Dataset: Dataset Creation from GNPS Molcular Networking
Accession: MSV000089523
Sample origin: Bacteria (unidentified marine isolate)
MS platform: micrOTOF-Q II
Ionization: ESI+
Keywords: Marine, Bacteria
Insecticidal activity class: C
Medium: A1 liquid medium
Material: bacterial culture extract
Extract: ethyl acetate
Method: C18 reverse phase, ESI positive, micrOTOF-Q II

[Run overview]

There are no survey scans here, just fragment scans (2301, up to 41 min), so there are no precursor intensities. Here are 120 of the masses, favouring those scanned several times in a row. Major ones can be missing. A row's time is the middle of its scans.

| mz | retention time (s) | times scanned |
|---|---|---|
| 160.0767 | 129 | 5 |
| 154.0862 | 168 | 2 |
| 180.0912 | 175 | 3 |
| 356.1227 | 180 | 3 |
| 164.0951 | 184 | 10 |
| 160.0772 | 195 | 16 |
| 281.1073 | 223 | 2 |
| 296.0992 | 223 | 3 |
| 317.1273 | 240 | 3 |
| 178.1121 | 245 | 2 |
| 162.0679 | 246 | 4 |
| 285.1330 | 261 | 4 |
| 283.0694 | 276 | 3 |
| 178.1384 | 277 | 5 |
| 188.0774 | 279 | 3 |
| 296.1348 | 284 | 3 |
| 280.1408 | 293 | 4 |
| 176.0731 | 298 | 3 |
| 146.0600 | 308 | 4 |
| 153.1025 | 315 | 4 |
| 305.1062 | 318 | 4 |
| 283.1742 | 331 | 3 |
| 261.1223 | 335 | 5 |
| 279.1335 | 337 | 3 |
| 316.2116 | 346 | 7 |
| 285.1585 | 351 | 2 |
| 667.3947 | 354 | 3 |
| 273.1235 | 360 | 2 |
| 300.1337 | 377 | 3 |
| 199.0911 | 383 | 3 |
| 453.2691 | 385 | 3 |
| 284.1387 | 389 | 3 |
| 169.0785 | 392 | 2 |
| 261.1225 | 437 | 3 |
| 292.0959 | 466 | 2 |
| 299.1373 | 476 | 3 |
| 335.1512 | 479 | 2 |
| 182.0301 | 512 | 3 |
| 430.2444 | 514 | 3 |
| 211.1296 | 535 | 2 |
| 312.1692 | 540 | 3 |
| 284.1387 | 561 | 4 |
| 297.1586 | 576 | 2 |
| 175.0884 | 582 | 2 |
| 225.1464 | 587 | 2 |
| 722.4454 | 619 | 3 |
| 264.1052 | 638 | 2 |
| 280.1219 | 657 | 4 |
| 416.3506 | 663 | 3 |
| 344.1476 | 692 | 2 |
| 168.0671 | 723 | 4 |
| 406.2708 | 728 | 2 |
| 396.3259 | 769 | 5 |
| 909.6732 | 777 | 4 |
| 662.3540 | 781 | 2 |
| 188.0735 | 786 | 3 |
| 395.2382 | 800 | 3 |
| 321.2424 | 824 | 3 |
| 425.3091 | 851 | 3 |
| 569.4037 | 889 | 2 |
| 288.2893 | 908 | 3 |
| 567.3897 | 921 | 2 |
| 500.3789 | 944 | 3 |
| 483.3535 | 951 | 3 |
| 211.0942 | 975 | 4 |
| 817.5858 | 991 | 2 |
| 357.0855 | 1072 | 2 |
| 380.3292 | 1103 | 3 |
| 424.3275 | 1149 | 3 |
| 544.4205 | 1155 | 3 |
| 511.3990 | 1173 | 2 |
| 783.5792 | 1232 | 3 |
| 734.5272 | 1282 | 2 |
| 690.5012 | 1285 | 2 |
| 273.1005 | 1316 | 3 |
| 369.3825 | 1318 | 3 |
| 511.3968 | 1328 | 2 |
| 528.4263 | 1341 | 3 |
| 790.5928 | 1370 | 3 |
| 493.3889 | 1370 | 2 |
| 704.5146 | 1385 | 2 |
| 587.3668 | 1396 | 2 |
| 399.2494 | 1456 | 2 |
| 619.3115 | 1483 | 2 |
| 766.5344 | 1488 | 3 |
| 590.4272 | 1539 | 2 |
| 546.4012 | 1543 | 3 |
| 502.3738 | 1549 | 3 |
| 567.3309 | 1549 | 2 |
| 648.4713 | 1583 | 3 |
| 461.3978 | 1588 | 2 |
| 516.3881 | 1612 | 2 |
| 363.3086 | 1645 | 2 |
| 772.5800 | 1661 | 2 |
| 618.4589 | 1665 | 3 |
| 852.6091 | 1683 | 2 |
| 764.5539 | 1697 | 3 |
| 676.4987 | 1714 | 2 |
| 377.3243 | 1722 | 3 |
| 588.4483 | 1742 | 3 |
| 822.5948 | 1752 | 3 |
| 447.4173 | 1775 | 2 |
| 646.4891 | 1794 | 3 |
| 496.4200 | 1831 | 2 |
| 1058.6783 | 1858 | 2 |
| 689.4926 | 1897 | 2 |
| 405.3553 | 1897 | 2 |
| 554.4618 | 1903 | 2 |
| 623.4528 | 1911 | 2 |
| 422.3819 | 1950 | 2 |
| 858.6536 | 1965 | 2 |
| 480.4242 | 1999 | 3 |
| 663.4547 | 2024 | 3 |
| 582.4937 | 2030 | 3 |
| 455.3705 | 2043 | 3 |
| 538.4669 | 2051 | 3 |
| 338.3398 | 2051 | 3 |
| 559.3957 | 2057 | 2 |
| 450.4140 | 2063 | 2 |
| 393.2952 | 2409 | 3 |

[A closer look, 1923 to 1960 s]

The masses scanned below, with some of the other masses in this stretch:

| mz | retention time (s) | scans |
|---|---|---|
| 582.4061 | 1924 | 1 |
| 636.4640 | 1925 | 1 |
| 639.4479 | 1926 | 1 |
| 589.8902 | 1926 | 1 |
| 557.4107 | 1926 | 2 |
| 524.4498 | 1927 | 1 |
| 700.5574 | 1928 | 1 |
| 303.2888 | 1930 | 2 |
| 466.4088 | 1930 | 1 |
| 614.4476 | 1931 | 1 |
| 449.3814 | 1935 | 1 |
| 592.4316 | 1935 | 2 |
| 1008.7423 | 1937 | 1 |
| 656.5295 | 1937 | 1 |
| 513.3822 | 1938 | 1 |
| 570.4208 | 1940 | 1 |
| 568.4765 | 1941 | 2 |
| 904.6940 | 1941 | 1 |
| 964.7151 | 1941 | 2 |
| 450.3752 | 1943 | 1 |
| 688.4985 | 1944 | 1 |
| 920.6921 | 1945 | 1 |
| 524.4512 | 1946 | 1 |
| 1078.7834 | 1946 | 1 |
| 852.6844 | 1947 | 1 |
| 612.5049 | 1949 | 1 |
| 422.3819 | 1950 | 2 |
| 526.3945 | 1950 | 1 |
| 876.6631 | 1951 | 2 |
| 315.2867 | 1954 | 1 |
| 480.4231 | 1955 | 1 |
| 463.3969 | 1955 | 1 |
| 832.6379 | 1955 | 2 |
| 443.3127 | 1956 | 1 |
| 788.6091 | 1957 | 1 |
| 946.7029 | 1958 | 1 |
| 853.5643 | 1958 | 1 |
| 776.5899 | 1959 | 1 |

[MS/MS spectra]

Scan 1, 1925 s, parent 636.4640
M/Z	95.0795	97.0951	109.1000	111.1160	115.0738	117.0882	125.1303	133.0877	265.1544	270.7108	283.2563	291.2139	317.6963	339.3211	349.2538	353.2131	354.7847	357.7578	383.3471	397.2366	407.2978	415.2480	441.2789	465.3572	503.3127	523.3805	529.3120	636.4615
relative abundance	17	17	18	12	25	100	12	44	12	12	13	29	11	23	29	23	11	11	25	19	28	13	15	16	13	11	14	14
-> Fragments with one fitting formula: 125.1303 C9H17+, 111.1160 C8H15+.

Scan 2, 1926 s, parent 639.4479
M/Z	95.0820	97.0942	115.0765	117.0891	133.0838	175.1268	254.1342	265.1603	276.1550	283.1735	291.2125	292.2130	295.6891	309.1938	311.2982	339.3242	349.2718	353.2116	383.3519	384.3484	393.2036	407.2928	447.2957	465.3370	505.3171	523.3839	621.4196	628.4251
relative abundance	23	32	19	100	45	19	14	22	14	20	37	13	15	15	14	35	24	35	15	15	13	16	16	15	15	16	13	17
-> Fragments with one fitting formula: 115.0765 C6H11O2+.

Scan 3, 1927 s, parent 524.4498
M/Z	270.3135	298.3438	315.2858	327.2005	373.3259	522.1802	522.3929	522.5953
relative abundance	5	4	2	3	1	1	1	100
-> Best ion formula, uncertain: C28H62NO7+. Much of the strong signal is not assigned to this ion.

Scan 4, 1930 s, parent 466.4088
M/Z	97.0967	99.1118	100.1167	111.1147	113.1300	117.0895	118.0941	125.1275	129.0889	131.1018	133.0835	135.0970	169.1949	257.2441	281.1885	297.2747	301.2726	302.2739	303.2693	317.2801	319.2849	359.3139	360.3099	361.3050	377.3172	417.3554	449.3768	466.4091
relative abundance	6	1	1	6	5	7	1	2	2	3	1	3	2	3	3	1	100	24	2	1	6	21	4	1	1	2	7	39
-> Ion C25H56NO6+, likely [M+NH4]+ of C25H52O6; structure open. Much of the strong signal is not assigned to this ion.

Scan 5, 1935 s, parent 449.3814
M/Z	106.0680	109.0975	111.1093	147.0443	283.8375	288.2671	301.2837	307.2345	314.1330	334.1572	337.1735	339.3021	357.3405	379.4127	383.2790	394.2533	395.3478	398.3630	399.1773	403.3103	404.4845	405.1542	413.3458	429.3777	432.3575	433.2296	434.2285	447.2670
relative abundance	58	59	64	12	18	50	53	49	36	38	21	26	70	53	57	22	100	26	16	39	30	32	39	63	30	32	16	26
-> Elutes with scan 4, and the two masses fit one molecule, C25H52O6, as [M+NH4]+ there and [M+H]+ here. So this ion is probably C25H53O6+.

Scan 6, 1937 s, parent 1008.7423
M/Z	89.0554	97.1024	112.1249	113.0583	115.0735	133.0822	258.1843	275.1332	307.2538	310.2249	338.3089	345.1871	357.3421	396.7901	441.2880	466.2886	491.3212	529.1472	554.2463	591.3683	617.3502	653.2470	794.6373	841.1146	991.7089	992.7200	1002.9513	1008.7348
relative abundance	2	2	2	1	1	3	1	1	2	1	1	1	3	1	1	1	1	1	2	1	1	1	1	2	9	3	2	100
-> [M+NH4]+ of C50H102O18; a weak lead is CCCCCCCCCCCCCCCCOCCOCCOCCOCCOCCOCCOCCOCCOCCOCCOCCOCCOCCOCCOCCOCCOCCO or something close to it. A better scan would help confirm this.
Peaks: 97.1024 C7H13+; 113.0583 C6H9O2+; 115.0735 C6H11O2+; 258.1843 C17H24NO+; 466.2886 C29H40NO4+; 491.3212 C25H47O9+; 991.7089 C50H103O18+ (loss of NH3); 1008.7348 C50H106NO18+ (precursor)

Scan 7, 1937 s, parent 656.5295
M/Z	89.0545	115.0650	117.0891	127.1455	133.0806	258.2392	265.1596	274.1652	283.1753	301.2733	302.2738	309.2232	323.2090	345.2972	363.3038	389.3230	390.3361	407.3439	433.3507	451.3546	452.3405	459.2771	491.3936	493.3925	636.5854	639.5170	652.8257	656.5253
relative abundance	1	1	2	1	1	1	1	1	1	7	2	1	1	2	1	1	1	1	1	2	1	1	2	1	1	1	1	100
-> Best ion formula, uncertain: C34H74NO10+. Likely class: Organooxygen compounds. A better scan would help confirm this.
Peaks: 117.0891 C6H13O2+; 258.2392 C15H32NO2+; 265.1596 C19H21O+; 274.1652 C13H24NO5+; 283.1753 C12H27O7+; 301.2733 C18H37O3+; 345.2972 C20H41O4+; 656.5253 C34H74NO10+ (precursor)

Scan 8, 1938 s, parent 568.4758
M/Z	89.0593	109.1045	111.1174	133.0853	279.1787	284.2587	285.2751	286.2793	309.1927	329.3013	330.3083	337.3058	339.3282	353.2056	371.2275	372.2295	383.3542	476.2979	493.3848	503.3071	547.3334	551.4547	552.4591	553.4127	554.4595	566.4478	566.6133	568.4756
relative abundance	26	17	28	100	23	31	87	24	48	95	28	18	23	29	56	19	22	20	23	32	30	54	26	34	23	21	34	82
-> Fragments with one fitting formula: 111.1174 C8H15+, 89.0593 C4H9O2+. Often a marker: 89.0593 (polyethylene glycol unit); isomers are possible.

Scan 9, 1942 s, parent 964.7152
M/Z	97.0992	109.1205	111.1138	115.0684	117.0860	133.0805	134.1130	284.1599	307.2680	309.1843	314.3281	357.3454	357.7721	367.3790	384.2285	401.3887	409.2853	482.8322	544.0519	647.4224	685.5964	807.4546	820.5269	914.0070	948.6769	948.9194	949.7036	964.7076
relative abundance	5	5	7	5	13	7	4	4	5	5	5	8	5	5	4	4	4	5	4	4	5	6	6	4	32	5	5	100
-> Fragments with one fitting formula: 97.0992 C7H13+.

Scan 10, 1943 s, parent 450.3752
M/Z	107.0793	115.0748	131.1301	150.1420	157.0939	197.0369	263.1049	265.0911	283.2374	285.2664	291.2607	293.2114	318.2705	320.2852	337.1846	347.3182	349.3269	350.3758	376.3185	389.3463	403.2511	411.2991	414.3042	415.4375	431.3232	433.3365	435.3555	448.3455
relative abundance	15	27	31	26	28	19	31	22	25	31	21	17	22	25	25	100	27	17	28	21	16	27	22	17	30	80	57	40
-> Fragments with one fitting formula: 131.1301 C5H15N4+, 107.0793 C3H11N2O2+.

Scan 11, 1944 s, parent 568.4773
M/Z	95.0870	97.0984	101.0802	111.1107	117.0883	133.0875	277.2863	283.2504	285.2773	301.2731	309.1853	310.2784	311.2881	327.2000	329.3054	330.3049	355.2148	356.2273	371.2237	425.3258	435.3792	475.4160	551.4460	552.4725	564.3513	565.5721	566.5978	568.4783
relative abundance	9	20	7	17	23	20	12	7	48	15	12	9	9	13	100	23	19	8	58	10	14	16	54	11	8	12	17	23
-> Precursor loses NH3 to 551.4460. Fragments with one fitting formula: 95.0870 C7H11+.

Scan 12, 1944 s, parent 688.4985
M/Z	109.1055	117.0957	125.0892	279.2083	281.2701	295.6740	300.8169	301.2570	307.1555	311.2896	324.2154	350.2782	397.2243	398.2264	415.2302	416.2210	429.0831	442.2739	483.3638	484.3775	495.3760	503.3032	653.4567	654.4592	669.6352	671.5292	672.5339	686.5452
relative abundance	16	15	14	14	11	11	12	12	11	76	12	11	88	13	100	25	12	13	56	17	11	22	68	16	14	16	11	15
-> Candidate ion formulas, none certain: C37H70NO10+ 0.20. Precursor loses H2O + NH3 to 653.4567.

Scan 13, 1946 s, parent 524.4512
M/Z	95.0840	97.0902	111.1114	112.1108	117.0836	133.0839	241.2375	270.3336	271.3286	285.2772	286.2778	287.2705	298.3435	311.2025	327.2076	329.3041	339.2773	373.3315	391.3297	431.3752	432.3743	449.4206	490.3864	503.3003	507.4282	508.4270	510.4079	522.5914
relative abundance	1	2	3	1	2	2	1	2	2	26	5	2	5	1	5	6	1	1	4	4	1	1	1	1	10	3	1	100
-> Best ion formula, uncertain: C28H62NO7+. Much of the strong signal is not assigned to this ion.

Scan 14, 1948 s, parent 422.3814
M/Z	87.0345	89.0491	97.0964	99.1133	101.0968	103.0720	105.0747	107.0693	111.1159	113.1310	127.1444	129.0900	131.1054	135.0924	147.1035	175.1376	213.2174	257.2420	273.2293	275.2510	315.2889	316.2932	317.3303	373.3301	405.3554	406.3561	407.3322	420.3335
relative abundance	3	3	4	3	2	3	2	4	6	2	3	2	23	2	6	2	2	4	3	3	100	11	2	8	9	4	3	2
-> Ion C23H52NO5+, likely [M+NH4]+ of C23H48O5; structure open. Much of the strong signal is not assigned to this ion.

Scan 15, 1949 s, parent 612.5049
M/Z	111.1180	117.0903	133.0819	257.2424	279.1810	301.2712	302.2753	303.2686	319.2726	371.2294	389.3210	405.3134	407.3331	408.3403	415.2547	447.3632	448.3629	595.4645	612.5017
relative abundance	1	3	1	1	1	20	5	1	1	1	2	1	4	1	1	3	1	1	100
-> Best ion formula, uncertain: C32H70NO9+.
Peaks: 111.1180 C8H15+; 117.0903 C6H13O2+; 279.1810 C13H27O6+; 301.2712 C18H37O3+; 407.3331 C22H47O6+; 612.5017 C32H70NO9+ (precursor)

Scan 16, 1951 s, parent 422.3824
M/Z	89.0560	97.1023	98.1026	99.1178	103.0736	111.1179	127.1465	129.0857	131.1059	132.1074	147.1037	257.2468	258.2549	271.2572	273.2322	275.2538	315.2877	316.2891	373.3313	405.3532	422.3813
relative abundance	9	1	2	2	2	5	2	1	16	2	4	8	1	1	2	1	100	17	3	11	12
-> Ion C23H52NO5+, likely [M+NH4]+ of C23H48O5; structure open. Much of the strong signal is not assigned to this ion.

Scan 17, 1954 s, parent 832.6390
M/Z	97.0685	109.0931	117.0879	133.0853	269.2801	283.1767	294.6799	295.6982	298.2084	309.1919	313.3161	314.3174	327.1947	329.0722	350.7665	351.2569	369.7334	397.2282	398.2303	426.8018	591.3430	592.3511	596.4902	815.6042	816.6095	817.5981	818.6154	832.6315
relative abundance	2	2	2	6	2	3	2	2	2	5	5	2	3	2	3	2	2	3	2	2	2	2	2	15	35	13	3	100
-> Best ion formula, uncertain: C42H90NO14+. A better scan would help confirm this.
Peaks: 133.0853 C6H13O3+; 269.2801 C18H37O+; 327.1947 C21H27O3+; 329.0722 C10H17O12+; 398.2303 C24H32NO4+; 592.3511 C25H54NO14+; 815.6042 C42H87O14+ (loss of NH3); 816.6095 C41H86NO14+ (loss of CH4); 832.6315 C42H90NO14+ (precursor)

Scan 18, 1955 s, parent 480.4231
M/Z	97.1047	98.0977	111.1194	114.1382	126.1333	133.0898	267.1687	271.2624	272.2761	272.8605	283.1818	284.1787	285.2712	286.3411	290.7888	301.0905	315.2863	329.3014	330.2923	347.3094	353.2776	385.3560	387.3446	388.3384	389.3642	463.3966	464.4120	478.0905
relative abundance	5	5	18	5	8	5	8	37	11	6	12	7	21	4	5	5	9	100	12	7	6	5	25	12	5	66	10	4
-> Precursor loses NH3 to 463.3966. Fragments with one fitting formula: 98.0977 C6H12N+.

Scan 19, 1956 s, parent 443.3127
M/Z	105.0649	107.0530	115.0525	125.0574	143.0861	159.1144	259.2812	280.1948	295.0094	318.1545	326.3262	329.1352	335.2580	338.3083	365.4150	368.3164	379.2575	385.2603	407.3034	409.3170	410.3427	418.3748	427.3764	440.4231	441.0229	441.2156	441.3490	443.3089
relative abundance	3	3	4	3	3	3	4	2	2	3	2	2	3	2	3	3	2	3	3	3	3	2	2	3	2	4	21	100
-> Best ion formula, uncertain: C23H48KO5+. This ion alone may not settle the call.

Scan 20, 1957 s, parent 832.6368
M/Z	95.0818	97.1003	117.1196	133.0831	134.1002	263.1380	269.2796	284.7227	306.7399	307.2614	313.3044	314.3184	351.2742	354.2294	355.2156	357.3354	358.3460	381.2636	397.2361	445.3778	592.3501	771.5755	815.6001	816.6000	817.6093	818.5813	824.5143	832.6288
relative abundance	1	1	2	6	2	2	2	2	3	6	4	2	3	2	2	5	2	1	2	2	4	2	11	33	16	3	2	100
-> Best ion formula, uncertain: C42H90NO14+. A better scan would help confirm this.
Peaks: 97.1003 C7H13+; 269.2796 C18H37O+; 307.2614 C20H35O2+; 351.2742 C18H39O6+; 354.2294 C19H32NO5+; 357.3354 C22H45O3+; 358.3460 C25H44N+; 381.2636 C22H37O5+; 397.2361 C25H33O4+; 445.3778 C33H49+; 592.3501 C25H54NO14+; 771.5755 C40H83O13+ (loss of C2H7NO); 815.6001 C42H87O14+ (loss of NH3); 816.6000 C41H86NO14+ (loss of CH4); 832.6288 C42H90NO14+ (precursor)

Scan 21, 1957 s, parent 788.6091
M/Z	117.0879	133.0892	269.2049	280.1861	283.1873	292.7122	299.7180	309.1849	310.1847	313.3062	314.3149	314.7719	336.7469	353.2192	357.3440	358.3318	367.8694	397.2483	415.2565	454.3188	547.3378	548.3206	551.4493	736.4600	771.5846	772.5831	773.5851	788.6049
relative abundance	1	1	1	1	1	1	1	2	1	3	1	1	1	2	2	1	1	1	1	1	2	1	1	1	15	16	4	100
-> Best ion formula, uncertain: C40H86NO13+.
Peaks: 283.1873 C16H27O4+; 309.1849 C21H25O2+; 310.1847 C13H28NO7+; 313.3062 C20H41O2+; 358.3318 C21H44NO3+; 548.3206 C23H50NO13+; 551.4493 C30H63O8+; 771.5846 C40H83O13+ (loss of NH3); 772.5831 C39H82NO13+ (loss of CH4); 788.6049 C40H86NO13+ (precursor)

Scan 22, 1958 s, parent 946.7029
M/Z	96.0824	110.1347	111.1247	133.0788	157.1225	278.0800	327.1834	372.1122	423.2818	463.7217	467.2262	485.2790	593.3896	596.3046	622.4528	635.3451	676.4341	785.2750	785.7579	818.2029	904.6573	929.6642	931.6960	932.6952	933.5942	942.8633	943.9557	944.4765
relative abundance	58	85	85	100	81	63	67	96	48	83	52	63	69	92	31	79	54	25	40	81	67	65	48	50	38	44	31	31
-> Precursor loses NH3 to 929.6642, C3H6 to 904.6573.

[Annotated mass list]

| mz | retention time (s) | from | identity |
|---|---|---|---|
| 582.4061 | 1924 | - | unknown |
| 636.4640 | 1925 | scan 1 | unknown |
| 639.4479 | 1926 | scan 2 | unknown |
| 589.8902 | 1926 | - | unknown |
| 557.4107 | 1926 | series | likely a PEG-type polymer or detergent, one of a series with steps of C2H4O |
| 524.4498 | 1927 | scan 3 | tentatively C28H62NO7+ (the spectrum may be mixed), in a PEG-type series, so probably a contaminant |
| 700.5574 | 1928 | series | likely a PEG-type polymer or detergent, one of a series with steps of C2H4O |
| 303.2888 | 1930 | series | likely a PEG-type polymer or detergent, one of a series with steps of C2H4O |
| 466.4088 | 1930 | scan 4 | probably C25H52O6 [M+NH4]+ (the spectrum may be mixed), in a PEG-type series, so probably a contaminant |
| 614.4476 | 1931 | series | likely a PEG-type polymer or detergent, one of a series with steps of C2H4O |
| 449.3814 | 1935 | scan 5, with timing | probably [M+H]+ of the molecule that gives 466.4088 (C25H52O6), in a PEG-type series, so probably a contaminant |
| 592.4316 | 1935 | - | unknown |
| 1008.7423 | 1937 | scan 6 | tentatively CCCCCCCCCCCCCCCCOCCOCCOCCOCCOCCOCCOCCOCCOCCOCCOCCOCCOCCOCCOCCOCCOCCO or an isomer, C50H102O18 [M+NH4]+, usually a lab contaminant |
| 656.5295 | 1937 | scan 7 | tentatively C34H74NO10+, in a PEG-type series, so probably a contaminant |
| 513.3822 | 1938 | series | likely a PEG-type polymer or detergent, one of a series with steps of C2H4O |
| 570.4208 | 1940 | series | likely a PEG-type polymer or detergent, one of a series with steps of C2H4O |
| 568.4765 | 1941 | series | likely a PEG-type polymer or detergent, one of a series with steps of C2H4O |
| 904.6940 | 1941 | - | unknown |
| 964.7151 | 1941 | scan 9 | unknown |
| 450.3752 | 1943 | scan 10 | unknown |
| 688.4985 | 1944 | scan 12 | unknown |
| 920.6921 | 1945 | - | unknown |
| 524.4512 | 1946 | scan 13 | tentatively C28H62NO7+ (the spectrum may be mixed), in a PEG-type series, so probably a contaminant |
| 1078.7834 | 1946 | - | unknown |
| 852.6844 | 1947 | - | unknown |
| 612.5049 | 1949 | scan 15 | tentatively C32H70NO9+, in a PEG-type series, so probably a contaminant |
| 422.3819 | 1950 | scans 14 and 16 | probably C23H48O5 [M+NH4]+ (the spectrum may be mixed), in a PEG-type series, so probably a contaminant |
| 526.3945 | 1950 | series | likely a PEG-type polymer or detergent, one of a series with steps of C2H4O |
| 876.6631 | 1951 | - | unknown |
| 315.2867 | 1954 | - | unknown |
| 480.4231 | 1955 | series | likely a PEG-type polymer or detergent, one of a series with steps of C2H4O |
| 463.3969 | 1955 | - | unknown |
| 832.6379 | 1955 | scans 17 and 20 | tentatively C42H90NO14+ |
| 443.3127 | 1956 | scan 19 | tentatively C23H48KO5+ |
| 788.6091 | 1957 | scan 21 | tentatively C40H86NO13+ |
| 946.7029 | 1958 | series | likely a PEG-type polymer or detergent, one of a series with steps of C2H4O |
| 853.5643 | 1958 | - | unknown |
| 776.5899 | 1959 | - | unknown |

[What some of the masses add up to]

- At 1930 s, 2 masses probably come from one molecule, C25H52O6, in a PEG-type series, so probably a contaminant: 466.4088 [M+NH4]+ and 449.3814 [M+H]+.